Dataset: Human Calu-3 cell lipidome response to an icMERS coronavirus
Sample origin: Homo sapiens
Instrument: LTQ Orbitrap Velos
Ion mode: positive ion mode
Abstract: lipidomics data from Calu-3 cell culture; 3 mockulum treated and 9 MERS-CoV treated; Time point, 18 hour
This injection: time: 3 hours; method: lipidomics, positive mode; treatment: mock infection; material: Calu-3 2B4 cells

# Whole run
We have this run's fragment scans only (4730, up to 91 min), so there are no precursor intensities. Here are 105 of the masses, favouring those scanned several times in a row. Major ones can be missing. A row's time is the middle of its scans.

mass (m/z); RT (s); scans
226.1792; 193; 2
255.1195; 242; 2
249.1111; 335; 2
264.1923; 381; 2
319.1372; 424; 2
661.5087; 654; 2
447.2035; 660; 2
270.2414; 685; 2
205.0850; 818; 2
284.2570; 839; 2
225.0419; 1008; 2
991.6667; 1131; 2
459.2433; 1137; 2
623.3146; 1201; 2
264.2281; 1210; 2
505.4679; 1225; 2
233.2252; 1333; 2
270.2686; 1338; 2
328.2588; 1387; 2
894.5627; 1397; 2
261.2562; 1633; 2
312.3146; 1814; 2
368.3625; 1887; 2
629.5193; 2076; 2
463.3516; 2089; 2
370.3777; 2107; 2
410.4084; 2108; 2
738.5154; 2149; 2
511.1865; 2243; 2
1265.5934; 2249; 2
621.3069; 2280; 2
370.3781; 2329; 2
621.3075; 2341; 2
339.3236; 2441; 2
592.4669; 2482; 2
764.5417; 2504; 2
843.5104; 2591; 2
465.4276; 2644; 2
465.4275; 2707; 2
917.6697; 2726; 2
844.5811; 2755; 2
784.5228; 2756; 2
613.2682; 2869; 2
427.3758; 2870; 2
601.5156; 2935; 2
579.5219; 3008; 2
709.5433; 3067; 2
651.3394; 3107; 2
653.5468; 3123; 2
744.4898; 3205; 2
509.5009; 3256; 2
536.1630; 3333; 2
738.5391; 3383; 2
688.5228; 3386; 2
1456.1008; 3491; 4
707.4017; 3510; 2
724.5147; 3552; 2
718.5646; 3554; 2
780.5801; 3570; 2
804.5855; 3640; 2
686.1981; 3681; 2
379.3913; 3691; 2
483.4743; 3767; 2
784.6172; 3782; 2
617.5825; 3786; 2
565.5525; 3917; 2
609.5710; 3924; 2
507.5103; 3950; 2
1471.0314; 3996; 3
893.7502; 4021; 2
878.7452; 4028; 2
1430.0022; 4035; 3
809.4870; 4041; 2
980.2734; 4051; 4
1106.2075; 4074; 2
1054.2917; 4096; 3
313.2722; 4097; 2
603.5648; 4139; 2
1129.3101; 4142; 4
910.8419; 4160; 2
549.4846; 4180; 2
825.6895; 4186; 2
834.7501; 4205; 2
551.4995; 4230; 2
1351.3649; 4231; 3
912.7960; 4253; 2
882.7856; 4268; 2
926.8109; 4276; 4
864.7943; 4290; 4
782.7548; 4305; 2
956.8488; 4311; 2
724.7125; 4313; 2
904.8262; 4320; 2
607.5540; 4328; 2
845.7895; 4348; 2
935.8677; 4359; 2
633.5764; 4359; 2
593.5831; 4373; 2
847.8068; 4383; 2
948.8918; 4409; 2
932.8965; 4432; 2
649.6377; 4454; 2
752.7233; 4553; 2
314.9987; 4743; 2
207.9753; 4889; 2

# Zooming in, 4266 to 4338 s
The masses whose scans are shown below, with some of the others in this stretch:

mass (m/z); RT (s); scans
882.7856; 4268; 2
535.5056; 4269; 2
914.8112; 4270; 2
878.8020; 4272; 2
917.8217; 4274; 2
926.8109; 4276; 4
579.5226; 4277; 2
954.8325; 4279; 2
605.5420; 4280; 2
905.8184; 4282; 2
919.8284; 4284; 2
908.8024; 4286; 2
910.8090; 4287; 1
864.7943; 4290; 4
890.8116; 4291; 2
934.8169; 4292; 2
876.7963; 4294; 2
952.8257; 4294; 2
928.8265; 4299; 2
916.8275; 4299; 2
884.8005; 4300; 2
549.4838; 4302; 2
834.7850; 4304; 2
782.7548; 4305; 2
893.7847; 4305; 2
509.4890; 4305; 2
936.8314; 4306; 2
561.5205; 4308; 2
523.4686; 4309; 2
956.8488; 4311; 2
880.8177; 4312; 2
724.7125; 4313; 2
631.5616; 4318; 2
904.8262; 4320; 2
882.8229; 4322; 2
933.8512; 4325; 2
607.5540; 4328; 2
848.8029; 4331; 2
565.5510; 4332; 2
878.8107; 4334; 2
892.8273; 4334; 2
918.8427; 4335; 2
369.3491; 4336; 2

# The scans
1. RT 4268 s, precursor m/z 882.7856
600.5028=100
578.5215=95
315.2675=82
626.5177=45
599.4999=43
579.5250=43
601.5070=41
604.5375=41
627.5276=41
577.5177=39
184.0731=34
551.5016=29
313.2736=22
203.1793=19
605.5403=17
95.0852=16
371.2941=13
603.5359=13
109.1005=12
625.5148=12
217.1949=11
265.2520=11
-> By mass alone: 109.1005 C8H13+, 95.0852 C7H11+. Formula: undetermined. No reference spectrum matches.

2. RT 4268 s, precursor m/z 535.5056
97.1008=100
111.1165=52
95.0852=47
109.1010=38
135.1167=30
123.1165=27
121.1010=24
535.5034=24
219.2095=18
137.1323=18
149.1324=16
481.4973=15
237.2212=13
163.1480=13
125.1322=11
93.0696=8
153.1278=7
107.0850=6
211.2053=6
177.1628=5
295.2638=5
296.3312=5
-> Best ion formula, uncertain: C35H67O3+. (p = 0.58).
Assigned peaks:
- 535.5034 C35H67O3+ (precursor)
- 481.4973 C32H65O2+ (loss of C3H2O)
- 295.2638 C19H35O2+
- 237.2212 C16H29O+
- 219.2095 C16H27+
- 211.2053 C14H27O+
- 177.1628 C13H21+
- 163.1480 C12H19+
- 153.1278 C10H17O+
- 149.1324 C11H17+
- 137.1323 C10H17+
- 135.1167 C10H15+
- 125.1322 C9H17+
- 123.1165 C9H15+
- 121.1010 C9H13+
- 111.1165 C8H15+
- 109.1010 C8H13+
- 107.0850 C8H11+
- 97.1008 C7H13+
- 95.0852 C7H11+
- 93.0696 C7H9+

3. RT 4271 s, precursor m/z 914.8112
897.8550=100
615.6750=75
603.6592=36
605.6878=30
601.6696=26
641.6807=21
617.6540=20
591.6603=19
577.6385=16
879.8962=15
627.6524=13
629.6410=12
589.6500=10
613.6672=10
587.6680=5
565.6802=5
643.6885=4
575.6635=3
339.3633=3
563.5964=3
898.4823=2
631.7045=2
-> Best ion formula, uncertain: C58H108NO6+.

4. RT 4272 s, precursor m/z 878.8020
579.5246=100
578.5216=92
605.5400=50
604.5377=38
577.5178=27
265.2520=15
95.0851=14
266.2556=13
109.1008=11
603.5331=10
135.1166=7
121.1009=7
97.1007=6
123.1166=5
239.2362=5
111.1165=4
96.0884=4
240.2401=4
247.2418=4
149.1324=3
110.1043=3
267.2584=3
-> By mass alone: 135.1166 C10H15+, 123.1166 C9H15+, 121.1009 C9H13+, 109.1008 C8H13+, 97.1007 C7H13+, 95.0851 C7H11+. Formula: undetermined. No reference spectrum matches.

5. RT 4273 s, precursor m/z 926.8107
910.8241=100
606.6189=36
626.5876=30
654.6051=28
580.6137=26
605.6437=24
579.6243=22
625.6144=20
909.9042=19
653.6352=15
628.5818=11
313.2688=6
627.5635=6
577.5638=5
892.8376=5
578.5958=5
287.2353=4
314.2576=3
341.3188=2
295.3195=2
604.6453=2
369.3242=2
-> Best ion formula, uncertain: C59H108NO6+. A better scan would help confirm this.

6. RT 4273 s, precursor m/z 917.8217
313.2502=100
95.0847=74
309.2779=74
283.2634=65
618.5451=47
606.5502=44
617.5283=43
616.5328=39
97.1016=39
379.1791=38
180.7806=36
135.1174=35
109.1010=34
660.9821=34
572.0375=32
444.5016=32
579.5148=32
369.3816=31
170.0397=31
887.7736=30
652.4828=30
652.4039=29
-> Best ion formula, uncertain: C57H109N2O6+. A better scan would help confirm this.

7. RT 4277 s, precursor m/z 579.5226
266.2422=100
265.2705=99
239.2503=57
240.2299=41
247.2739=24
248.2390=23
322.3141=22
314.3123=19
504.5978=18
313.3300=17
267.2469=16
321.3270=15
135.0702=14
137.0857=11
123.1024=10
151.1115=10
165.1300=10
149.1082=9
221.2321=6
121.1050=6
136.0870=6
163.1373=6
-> Best ion formula, uncertain: C37H69O4+. What was isolated is the M+2 isotope of that ion.

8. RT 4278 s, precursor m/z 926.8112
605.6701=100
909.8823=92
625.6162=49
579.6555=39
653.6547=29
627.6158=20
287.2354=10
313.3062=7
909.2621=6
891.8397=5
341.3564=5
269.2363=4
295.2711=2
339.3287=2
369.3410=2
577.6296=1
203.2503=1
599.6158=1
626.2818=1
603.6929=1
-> Best ion formula, uncertain: C59H108NO6+.

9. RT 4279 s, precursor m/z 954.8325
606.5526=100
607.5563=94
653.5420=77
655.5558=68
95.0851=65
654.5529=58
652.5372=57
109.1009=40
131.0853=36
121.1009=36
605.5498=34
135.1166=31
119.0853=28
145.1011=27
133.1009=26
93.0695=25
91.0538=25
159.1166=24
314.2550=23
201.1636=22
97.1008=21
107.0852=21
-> Best ion formula, uncertain: C61H110NO6+. (p = 0.88) Likely class: Glycerolipids. What was isolated is the M+2 isotope of that ion.

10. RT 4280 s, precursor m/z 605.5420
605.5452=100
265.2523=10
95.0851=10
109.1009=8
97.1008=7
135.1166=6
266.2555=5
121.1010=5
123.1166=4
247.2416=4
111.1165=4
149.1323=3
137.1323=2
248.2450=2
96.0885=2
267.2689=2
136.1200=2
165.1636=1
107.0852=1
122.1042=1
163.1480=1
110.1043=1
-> By mass alone: 165.1636 C12H21+, 163.1480 C12H19+, 149.1323 C11H17+, 137.1323 C10H17+, 135.1166 C10H15+, 123.1166 C9H15+, 121.1010 C9H13+, 111.1165 C8H15+, 109.1009 C8H13+, 107.0852 C8H11+, 97.1008 C7H13+, 95.0851 C7H11+. Formula: undetermined. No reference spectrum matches.

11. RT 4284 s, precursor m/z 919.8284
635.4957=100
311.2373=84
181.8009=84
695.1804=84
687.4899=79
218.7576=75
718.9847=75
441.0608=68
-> Best ion formula, uncertain: C57H109N2O6+. What was isolated is the M+2 isotope of that ion.

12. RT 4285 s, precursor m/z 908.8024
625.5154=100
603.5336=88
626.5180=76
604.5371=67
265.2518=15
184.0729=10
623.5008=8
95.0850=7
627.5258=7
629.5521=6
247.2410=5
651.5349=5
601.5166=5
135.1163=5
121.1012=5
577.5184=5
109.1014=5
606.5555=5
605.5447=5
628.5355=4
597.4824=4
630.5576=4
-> Best ion formula, uncertain: C59H106NO5+. Another ion of the same compound would help confirm this. (p = 0.64).
Assigned peaks:
- 651.5349 C43H71O4+
- 629.5521 C41H73O4+
- 625.5154 C41H69O4+
- 623.5008 C41H67O4+
- 603.5336 C39H71O4+
- 601.5166 C39H69O4+
- 577.5184 C37H69O4+
- 265.2518 C18H33O+
- 247.2410 C18H31+
- 135.1163 C10H15+
- 121.1012 C9H13+
- 109.1014 C8H13+
- 95.0850 C7H11+

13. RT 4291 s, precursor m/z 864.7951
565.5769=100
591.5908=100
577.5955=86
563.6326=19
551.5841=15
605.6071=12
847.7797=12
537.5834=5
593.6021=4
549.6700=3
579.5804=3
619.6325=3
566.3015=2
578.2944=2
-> Best ion formula, uncertain: C54H106NO6+. A better scan would help confirm this.

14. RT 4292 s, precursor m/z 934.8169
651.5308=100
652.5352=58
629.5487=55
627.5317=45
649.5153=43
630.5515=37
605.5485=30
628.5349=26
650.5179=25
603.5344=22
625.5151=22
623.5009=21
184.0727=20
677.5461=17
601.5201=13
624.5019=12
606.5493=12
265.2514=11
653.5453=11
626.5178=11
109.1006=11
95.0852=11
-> Best ion formula, uncertain: C61H108NO5+.
Assigned peaks:
- 651.5308 C43H71O4+
- 649.5153 C43H69O4+
- 629.5487 C41H73O4+
- 627.5317 C41H71O4+
- 623.5009 C41H67O4+
- 605.5485 C39H73O4+
- 603.5344 C39H71O4+
- 601.5201 C39H69O4+
- 265.2514 C18H33O+
- 109.1006 C8H13+
- 95.0852 C7H11+

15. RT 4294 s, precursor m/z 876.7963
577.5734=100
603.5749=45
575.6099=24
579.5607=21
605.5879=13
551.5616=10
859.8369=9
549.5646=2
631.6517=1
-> Ion formula C55H106NO6+; adduct and structure open. A better scan would help confirm this.

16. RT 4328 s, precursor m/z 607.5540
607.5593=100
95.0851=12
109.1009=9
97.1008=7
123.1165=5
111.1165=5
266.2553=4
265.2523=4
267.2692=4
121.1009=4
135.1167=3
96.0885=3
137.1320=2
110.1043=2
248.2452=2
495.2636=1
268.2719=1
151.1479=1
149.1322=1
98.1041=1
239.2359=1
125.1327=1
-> By mass alone: 151.1479 C11H19+, 149.1322 C11H17+, 137.1320 C10H17+, 135.1167 C10H15+, 125.1327 C9H17+, 123.1165 C9H15+, 121.1009 C9H13+, 111.1165 C8H15+, 109.1009 C8H13+, 97.1008 C7H13+, 95.0851 C7H11+. Ranked ion formulas (unconfirmed): C41H71N2O+, score 0.08. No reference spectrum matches.

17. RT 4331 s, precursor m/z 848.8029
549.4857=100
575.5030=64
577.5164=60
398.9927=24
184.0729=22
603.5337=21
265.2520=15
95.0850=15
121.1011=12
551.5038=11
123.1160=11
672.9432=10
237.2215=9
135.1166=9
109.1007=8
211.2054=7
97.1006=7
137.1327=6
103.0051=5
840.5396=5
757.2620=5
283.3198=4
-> Best ion formula, uncertain: C54H106NO5+.
Assigned peaks:
- 577.5164 C37H69O4+
- 551.5038 C35H67O4+
- 549.4857 C35H65O4+
- 265.2520 C18H33O+
- 237.2215 C16H29O+
- 211.2054 C14H27O+
- 137.1327 C10H17+
- 135.1166 C10H15+
- 123.1160 C9H15+
- 121.1011 C9H13+
- 109.1007 C8H13+
- 97.1006 C7H13+
- 95.0850 C7H11+

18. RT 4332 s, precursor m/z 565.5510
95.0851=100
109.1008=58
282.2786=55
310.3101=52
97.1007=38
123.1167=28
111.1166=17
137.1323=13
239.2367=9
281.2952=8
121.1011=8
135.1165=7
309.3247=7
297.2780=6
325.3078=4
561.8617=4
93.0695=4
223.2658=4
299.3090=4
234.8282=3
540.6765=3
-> By mass alone: 137.1323 C10H17+, 135.1165 C10H15+, 123.1167 C9H15+, 121.1011 C9H13+, 111.1166 C8H15+, 109.1008 C8H13+, 97.1007 C7H13+, 95.0851 C7H11+. Formula: undetermined. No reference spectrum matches.

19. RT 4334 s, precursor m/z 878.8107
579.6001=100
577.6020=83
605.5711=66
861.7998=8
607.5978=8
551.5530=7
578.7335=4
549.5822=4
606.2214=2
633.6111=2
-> Best ion formula, uncertain: C55H108NO6+. A better scan would help confirm this.

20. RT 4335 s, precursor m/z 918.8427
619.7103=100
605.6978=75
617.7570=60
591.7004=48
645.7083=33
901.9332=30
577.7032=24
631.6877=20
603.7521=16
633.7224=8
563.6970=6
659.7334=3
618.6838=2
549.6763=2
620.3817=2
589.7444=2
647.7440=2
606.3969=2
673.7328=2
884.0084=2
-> Best ion formula, uncertain: C58H112NO6+.

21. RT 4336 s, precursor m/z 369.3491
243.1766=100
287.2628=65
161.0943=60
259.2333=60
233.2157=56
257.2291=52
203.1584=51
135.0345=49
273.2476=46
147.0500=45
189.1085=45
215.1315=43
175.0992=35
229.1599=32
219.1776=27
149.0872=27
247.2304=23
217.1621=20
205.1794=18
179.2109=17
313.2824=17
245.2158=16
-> Ion formula C27H45+; adduct and structure open. A better scan would help confirm this. Some main peaks are unassigned, so the spectrum may be mixed.

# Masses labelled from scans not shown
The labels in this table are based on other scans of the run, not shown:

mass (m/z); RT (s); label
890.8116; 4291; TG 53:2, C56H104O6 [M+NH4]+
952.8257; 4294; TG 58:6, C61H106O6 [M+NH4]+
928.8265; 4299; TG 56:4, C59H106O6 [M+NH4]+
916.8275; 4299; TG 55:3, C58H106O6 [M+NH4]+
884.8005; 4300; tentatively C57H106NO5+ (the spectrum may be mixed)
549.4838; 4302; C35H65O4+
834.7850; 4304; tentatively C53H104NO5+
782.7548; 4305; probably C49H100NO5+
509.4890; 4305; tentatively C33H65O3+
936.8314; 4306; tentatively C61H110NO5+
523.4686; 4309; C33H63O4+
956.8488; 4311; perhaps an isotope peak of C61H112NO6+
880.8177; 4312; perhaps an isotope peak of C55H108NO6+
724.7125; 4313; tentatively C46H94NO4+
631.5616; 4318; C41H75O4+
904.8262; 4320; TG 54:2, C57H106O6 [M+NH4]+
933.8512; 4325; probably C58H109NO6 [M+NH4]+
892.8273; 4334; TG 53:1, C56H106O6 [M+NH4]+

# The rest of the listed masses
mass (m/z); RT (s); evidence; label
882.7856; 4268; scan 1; unknown
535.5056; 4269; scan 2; tentatively C35H67O3+
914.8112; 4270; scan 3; tentatively C58H108NO6+
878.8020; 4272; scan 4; unknown
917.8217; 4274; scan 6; tentatively C57H109N2O6+
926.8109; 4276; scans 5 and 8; tentatively C59H108NO6+
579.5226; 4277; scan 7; perhaps an isotope peak of C37H69O4+
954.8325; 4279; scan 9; perhaps an isotope peak of C61H110NO6+
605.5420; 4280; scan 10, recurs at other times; unknown (perhaps background, or a peak's tail)
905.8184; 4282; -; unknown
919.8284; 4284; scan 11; perhaps an isotope peak of C57H109N2O6+
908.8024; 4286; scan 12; tentatively C59H106NO5+
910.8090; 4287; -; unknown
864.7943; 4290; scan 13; tentatively C54H106NO6+
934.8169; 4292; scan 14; tentatively C61H108NO5+
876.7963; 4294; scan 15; probably C55H106NO6+
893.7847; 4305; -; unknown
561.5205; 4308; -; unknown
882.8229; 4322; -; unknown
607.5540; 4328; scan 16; unknown
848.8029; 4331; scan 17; tentatively C54H106NO5+
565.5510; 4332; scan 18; unknown
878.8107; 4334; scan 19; tentatively C55H108NO6+
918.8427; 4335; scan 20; tentatively C58H112NO6+
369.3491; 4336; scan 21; probably C27H45+ (the spectrum may be mixed)